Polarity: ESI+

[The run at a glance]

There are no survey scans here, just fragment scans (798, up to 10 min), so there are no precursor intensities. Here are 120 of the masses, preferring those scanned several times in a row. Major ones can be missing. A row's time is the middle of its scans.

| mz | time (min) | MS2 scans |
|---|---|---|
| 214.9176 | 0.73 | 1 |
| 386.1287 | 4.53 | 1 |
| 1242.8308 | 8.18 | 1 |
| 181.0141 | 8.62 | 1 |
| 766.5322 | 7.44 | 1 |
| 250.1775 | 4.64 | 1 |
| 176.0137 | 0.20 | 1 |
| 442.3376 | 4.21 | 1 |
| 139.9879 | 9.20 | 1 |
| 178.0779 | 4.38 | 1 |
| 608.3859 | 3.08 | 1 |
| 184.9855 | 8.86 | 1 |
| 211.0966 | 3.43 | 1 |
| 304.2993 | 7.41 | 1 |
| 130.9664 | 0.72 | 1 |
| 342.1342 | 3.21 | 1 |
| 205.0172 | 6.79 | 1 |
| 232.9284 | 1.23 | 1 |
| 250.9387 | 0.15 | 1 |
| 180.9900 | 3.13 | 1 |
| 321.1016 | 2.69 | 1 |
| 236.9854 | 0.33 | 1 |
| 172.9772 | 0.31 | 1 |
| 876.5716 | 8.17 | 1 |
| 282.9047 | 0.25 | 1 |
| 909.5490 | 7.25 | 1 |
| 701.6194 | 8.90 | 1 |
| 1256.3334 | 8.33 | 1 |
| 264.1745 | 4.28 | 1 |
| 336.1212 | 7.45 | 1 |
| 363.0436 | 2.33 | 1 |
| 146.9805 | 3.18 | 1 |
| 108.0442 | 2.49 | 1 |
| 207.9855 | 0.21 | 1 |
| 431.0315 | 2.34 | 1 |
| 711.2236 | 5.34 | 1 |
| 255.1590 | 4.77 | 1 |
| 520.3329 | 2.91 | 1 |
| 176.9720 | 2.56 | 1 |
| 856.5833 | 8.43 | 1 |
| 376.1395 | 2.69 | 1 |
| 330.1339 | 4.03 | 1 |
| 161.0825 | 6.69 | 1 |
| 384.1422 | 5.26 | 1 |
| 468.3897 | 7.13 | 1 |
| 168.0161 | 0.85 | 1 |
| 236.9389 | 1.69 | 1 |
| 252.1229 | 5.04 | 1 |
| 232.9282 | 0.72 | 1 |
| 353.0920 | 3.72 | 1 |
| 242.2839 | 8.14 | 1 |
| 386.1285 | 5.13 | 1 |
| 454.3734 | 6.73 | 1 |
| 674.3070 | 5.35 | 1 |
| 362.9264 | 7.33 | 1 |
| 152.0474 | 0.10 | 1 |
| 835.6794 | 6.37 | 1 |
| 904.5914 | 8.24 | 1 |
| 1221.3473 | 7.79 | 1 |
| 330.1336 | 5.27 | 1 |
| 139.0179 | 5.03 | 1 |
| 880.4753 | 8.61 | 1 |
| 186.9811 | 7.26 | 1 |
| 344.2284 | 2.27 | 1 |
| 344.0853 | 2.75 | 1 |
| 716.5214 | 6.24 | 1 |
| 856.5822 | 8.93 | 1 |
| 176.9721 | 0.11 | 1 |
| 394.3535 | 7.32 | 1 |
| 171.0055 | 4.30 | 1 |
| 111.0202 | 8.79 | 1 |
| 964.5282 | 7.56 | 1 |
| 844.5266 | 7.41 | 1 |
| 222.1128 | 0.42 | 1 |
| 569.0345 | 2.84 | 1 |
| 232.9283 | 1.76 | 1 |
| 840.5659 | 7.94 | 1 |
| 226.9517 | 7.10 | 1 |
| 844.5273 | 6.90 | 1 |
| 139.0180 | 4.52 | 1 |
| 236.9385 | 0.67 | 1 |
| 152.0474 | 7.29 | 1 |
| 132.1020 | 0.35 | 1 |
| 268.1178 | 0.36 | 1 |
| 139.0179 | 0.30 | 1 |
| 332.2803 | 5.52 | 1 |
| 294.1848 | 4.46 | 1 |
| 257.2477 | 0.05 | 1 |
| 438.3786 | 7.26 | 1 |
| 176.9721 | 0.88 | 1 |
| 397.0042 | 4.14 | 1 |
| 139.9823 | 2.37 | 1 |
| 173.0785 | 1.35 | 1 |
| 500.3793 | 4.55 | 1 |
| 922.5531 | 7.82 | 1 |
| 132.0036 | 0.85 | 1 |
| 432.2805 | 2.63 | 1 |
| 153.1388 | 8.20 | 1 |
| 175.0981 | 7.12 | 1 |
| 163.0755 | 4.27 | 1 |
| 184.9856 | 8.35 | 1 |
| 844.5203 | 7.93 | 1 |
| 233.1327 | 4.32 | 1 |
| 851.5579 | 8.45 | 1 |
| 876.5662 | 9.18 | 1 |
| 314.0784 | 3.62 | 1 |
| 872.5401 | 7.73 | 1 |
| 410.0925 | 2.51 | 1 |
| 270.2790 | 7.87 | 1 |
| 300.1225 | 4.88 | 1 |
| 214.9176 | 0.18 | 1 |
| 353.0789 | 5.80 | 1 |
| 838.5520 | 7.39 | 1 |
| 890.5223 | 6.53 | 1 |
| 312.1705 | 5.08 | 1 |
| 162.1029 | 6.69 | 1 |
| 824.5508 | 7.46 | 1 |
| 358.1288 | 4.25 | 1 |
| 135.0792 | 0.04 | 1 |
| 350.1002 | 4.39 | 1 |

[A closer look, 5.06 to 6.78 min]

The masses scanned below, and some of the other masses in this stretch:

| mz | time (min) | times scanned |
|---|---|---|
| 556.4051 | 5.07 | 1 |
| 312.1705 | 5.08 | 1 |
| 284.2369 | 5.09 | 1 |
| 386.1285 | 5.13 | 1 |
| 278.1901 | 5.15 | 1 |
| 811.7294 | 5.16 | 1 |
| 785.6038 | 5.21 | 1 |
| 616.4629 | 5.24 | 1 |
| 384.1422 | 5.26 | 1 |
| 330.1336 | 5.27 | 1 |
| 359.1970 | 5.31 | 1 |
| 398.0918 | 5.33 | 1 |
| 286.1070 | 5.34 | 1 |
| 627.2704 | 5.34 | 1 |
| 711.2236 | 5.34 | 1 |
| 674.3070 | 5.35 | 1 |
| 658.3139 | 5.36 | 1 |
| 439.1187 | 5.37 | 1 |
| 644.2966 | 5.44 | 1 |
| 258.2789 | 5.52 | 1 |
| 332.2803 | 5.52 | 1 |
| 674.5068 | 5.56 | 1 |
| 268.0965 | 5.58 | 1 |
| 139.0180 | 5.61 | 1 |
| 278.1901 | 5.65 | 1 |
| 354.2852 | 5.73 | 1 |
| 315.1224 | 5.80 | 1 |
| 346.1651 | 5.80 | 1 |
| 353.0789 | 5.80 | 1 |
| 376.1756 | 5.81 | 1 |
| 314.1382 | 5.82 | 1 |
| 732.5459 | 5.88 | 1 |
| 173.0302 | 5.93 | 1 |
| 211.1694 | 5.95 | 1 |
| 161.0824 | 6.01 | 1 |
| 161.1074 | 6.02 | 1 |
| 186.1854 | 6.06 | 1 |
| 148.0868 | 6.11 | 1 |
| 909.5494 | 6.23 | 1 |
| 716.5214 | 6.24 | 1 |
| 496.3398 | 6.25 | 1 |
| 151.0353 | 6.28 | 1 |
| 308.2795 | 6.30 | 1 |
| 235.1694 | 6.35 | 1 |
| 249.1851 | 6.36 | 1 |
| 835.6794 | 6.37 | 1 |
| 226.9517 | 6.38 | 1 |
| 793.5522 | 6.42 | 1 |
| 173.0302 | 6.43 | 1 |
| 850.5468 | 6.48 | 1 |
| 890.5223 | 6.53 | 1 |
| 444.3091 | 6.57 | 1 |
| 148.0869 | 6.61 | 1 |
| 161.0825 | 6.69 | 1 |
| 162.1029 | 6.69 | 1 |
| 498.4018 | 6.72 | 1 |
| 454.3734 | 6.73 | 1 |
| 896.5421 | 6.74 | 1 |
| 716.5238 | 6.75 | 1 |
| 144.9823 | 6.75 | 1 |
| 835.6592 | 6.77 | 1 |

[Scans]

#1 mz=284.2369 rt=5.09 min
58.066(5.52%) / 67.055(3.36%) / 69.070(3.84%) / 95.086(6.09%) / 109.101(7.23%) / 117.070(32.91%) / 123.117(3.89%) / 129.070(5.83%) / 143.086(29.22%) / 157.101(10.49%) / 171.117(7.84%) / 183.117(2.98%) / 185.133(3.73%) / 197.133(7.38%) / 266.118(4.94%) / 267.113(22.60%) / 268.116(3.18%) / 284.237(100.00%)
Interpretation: C20H30N+; most likely C20H29N as [M+H]+. No structure assigned.
Assigned peaks:
  58.066 C3H8N+
  67.055 C5H7+
  69.070 C5H9+
  95.086 C7H11+
  109.101 C8H13+
  117.070 C9H9+
  123.117 C9H15+
  129.070 C10H9+
  143.086 C11H11+
  157.101 C12H13+
  171.117 C13H15+
  183.117 C14H15+
  185.133 C14H17+ (C6H13N lost)
  197.133 C15H17+ (C5H13N lost)
  284.237 precursor
Ranked candidates for C20H29N [M+H]+:
  CN(C)CCC=C1c2ccccc2CCC2CCCCC12: 28%
  not listed: 72%

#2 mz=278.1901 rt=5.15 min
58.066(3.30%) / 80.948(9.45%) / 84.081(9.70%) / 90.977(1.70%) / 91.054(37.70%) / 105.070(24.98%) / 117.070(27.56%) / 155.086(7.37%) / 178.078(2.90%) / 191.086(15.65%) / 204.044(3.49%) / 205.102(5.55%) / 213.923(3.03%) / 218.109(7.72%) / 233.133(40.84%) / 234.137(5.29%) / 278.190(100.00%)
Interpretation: Composition C20H24N+; not identified further.
Assigned peaks:
  58.066 C3H8N+
  84.081 C5H10N+
  91.054 C7H7+
  105.070 C8H9+
  117.070 C9H9+
  155.086 C12H11+
  191.086 C15H11+ (C5H13N lost)
  205.102 C16H13+ (C4H11N lost)
  218.109 C17H14+•
  233.133 C18H17+ (C2H7N lost)
  278.190 precursor

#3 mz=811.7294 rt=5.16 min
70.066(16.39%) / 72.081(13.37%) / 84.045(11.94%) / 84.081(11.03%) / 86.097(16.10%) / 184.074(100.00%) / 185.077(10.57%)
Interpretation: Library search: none. No formula scored well.

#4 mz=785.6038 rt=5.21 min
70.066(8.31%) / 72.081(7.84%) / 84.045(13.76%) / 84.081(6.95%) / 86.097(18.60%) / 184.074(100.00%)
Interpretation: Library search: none. No formula scored well.

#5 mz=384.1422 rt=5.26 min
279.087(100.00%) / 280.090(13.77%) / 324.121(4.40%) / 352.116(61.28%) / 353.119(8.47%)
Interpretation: Best ion formula, uncertain: C19H23NNaO6+. Another ion of the same compound would help confirm this.
Assigned peaks:
  279.087 C14H15O6+
  324.121 C17H19NNaO4+ (C2H4O2 lost)
  352.116 C18H19NNaO5+ (CH4O lost)

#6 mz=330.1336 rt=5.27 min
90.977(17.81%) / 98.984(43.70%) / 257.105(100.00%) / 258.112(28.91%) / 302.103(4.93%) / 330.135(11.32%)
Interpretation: Best ion formula, uncertain: C18H20NO5+.
Assigned peaks:
  257.105 C15H15NO3+•
  258.112 C15H16NO3+ (C3H4O2 lost)
  302.103 C16H16NO5+ (C2H4 lost)
  330.135 precursor

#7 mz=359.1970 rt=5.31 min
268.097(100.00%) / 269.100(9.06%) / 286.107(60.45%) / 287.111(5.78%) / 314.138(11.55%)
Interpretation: Best ion formula, uncertain: C20H27N2O4+. Some main peaks are unassigned, so the spectrum may be mixed.

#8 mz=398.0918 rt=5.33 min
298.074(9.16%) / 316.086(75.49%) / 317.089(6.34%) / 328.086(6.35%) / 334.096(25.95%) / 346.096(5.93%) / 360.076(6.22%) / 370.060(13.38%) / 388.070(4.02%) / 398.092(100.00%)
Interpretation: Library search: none. Tentative formulas, best first: C17H20NO8S+, score 0.21. Precursor loses C2H4 to 370.060.

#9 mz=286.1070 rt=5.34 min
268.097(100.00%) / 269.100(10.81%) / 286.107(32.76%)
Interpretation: Likely Coumarin 343, O=C(O)c1cc2cc3c4c(c2oc1=O)CCCN4CCC3 (C16H15NO4, [M+H]+). Likely class: Coumarins and derivatives.
Assigned peaks:
  268.097 C16H14NO3+ (H2O lost)
  286.107 precursor
Ranked candidates for C16H15NO4 [M+H]+:
  Coumarin 343, O=C(O)c1cc2cc3c4c(c2oc1=O)CCCN4CCC3: 81%
  not listed: 19%

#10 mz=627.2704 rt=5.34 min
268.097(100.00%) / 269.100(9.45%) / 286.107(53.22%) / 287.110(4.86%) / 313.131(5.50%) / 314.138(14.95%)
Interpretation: Composition C36H39N2O8+; not identified further. Likely class: Coumarins and derivatives.
Assigned peaks:
  268.097 C16H14NO3+
  286.107 C16H16NO4+
  314.138 C18H20NO4+

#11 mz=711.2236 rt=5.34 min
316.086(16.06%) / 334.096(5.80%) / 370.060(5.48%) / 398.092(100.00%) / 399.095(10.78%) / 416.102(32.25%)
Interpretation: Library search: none. Tentative formulas, best first: C31H39N2O17+, score 0.11.

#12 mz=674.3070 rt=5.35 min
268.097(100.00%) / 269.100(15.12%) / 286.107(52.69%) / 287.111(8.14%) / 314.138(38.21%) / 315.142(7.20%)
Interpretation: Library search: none. Tentative formulas, best first: C38H48N3O4S2+, score 0.30.

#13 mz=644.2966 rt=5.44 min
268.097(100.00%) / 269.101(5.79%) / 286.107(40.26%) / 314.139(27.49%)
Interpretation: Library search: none. Tentative formulas, best first: C32H48NNaO9P+, score 0.15; C36H42N3O8+, score 0.09.

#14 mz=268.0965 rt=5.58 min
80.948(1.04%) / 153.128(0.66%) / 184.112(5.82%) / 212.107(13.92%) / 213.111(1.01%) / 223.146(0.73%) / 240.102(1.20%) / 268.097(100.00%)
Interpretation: Composition C16H14NO3+; not identified further.
Assigned peaks:
  184.112 C13H14N+ (C3O3 lost)
  212.107 C14H14NO+ (C2O2 lost)
  240.102 C15H14NO2+ (CO lost)
  268.097 precursor

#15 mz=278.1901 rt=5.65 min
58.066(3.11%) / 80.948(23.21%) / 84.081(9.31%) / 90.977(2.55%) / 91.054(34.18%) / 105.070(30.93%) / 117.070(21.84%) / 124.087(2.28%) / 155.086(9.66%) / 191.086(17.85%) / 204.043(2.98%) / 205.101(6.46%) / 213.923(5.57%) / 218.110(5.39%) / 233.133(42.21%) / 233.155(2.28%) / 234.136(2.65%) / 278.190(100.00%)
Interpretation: Composition C20H24N+; not identified further.
Assigned peaks:
  58.066 C3H8N+
  84.081 C5H10N+
  91.054 C7H7+
  105.070 C8H9+
  117.070 C9H9+
  155.086 C12H11+
  191.086 C15H11+ (C5H13N lost)
  205.101 C16H13+ (C4H11N lost)
  218.110 C17H14+•
  233.133 C18H17+ (C2H7N lost)
  278.190 precursor

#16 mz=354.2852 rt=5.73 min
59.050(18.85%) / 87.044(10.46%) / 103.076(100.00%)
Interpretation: C17H40NO6+; most likely C17H36O6 as [M+NH4]+. No structure assigned.
Assigned peaks:
  59.050 C3H7O+
  87.044 C4H7O2+
  103.076 C5H11O2+
Ranked candidates for C17H36O6 [M+NH4]+:
  CCCCOCCOCCOCOCCOCCOCCCC: 41%
  not listed: 59%

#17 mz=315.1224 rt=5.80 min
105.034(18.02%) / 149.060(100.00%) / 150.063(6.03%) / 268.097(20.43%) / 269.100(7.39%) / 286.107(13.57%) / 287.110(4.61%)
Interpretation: Best ion formula, uncertain: C18H19O5+. Another ion of the same compound would help confirm this.
Assigned peaks:
  105.034 C7H5O+
  149.060 C9H9O2+

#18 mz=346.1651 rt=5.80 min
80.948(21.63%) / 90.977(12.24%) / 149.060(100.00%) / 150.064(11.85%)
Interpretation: C19H24NO5+; most likely C19H20O5 as [M+NH4]+. No structure assigned.
Assigned peaks:
  149.060 C9H9O2+
Ranked candidates for C19H20O5 [M+NH4]+:
  3-(2-benzoyloxyethoxy)propyl benzoate, O=C(OCCCOCCOC(=O)c1ccccc1)c1ccccc1: 29%
  2-(2-benzoyloxypropoxy)ethyl benzoate, CC(COCCOC(=O)c1ccccc1)OC(=O)c1ccccc1: 20%
  2-(1-benzoyloxypropan-2-yloxy)ethyl benzoate, CC(COC(=O)c1ccccc1)OCCOC(=O)c1ccccc1: 6%
  not listed: 45%

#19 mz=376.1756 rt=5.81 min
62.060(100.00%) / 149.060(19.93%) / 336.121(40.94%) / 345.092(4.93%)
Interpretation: Best ion formula, uncertain: C20H26NO6+.
Assigned peaks:
  62.060 C2H8NO+
  149.060 C9H9O2+

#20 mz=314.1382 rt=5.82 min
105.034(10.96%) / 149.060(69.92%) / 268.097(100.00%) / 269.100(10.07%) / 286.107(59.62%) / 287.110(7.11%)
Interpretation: Composition C18H20NO4+; not identified further.
Assigned peaks:
  105.034 C7H5O+
  149.060 C9H9O2+
  268.097 C16H14NO3+ (C2H6O lost)
  286.107 C16H16NO4+ (C2H4 lost)

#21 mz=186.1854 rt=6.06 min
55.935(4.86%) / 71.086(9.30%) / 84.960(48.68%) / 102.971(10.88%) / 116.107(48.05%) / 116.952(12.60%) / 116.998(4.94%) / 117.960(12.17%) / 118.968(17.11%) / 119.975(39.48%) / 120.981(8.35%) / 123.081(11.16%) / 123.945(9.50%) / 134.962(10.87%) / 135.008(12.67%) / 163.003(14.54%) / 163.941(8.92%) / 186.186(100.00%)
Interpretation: C11H24NO+; most likely C11H23NO as [M+H]+. No structure assigned.

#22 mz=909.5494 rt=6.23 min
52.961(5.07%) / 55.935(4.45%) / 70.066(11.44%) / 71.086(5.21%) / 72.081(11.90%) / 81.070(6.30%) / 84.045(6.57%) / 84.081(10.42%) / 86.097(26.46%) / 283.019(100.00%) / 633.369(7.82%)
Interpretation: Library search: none. No formula scored well.

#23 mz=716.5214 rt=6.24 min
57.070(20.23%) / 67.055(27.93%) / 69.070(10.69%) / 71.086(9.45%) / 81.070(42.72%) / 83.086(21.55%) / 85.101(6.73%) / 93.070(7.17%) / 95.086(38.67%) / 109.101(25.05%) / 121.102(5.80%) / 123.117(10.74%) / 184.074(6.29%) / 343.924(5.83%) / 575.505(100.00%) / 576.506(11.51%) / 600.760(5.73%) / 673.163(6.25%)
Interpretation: Composition C39H75NO8P+; not identified further. Likely class: Glycerophospholipids.
Assigned peaks:
  57.070 C4H9+
  67.055 C5H7+
  69.070 C5H9+
  71.086 C5H11+
  81.070 C6H9+
  83.086 C6H11+
  85.101 C6H13+
  93.070 C7H9+
  95.086 C7H11+
  109.101 C8H13+
  121.102 C9H13+
  123.117 C9H15+
  184.074 C5H15NO4P+
  575.505 C37H67O4+

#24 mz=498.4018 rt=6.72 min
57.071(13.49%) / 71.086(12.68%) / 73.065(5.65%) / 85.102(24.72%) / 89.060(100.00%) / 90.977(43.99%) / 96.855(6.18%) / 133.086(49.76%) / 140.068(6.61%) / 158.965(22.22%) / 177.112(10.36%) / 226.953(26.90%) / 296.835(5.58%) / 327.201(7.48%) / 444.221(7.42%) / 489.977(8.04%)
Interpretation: [M+NH4]+ of C25H52O8; a weak lead is CCCCCCCCCCCOCCOCCOCCOCCOCCOCCOCCO or something close to it.
Assigned peaks:
  57.071 C4H9+
  71.086 C5H11+
  73.065 C4H9O+
  85.102 C6H13+
  89.060 C4H9O2+
  133.086 C6H13O3+
  177.112 C8H17O4+
  327.201 C14H31O8+

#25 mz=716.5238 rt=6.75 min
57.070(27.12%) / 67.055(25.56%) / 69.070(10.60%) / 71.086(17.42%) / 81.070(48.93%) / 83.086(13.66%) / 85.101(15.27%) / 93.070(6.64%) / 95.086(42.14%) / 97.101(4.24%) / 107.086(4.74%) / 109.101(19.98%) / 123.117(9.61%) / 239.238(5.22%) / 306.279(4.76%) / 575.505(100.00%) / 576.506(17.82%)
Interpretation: phosphatidylethanolamine; PE 34:2; C39H74NO8P; [M+H]+. Only the total of carbons and double bonds is known.
Assigned peaks:
  57.070 C4H9+
  67.055 C5H7+
  69.070 C5H9+
  71.086 C5H11+
  81.070 C6H9+
  83.086 C6H11+
  85.101 C6H13+
  93.070 C7H9+
  95.086 C7H11+
  97.101 C7H13+
  107.086 C8H11+
  109.101 C8H13+
  123.117 C9H15+
  239.238 C16H31O+
  306.279 C20H36NO+
  575.505 C37H67O4+

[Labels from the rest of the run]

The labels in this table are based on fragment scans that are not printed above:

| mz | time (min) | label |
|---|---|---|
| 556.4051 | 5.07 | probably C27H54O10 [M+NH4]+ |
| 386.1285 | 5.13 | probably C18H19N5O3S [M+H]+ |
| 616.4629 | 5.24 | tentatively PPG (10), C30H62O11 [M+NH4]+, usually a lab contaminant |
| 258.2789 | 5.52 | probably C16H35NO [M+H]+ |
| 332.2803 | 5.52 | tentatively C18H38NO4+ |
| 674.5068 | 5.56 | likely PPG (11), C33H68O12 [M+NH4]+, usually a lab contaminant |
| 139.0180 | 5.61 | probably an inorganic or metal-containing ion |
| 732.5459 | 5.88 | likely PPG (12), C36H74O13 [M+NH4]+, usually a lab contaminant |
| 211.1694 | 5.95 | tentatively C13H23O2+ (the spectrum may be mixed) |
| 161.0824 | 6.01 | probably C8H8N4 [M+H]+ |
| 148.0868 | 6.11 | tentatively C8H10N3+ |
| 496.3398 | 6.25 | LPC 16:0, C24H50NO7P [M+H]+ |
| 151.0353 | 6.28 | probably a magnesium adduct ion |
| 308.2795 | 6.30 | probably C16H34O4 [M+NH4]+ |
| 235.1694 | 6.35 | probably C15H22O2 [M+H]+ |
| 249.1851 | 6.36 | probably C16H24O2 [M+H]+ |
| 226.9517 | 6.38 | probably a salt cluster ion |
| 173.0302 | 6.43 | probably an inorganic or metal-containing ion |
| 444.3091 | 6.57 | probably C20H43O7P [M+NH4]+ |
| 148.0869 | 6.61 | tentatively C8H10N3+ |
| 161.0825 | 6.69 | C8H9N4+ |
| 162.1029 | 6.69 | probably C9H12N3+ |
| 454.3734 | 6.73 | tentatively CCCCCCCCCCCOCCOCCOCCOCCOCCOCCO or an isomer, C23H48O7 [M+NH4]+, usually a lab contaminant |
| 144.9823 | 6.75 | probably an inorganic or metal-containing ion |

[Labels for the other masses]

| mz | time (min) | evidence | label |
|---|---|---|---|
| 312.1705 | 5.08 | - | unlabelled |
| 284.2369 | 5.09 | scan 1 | probably C20H29N [M+H]+ |
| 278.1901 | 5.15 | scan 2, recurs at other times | C20H24N+ (perhaps background, or a peak's tail) |
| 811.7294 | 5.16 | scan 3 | unlabelled |
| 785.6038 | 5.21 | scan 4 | unlabelled |
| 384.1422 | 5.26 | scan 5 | tentatively C19H23NNaO6+ |
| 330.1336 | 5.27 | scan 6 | tentatively C18H20NO5+ |
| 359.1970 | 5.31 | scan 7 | tentatively C20H27N2O4+ (the spectrum may be mixed) |
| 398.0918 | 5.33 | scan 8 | unlabelled |
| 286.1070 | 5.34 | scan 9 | likely Coumarin 343, C16H15NO4 [M+H]+, usually a lab contaminant |
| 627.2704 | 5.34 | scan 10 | C36H39N2O8+ |
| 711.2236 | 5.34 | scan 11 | unlabelled |
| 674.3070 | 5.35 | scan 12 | unlabelled |
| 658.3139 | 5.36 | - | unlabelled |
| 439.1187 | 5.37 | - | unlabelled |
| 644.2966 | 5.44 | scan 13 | unlabelled |
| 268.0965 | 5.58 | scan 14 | C16H14NO3+ |
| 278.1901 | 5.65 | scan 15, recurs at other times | C20H24N+ (perhaps background, or a peak's tail) |
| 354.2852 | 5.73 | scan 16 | probably C17H36O6 [M+NH4]+ |
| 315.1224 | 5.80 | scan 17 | tentatively C18H19O5+ |
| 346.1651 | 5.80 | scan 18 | probably C19H20O5 [M+NH4]+ |
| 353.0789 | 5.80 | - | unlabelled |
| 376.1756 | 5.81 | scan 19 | tentatively C20H26NO6+ |
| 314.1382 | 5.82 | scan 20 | C18H20NO4+ |
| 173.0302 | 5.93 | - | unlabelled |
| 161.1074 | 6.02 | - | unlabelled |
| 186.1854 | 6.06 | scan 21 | probably C11H23NO [M+H]+ |
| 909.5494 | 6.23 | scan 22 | unlabelled |
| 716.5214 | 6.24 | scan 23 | C39H75NO8P+ |
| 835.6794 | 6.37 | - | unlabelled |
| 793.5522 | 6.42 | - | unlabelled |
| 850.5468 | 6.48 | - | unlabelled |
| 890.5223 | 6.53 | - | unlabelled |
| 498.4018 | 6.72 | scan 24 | tentatively CCCCCCCCCCCOCCOCCOCCOCCOCCOCCOCCO or an isomer, C25H52O8 [M+NH4]+, usually a lab contaminant |
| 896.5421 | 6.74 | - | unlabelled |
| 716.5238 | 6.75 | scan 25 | PE 34:2, C39H74NO8P [M+H]+ |
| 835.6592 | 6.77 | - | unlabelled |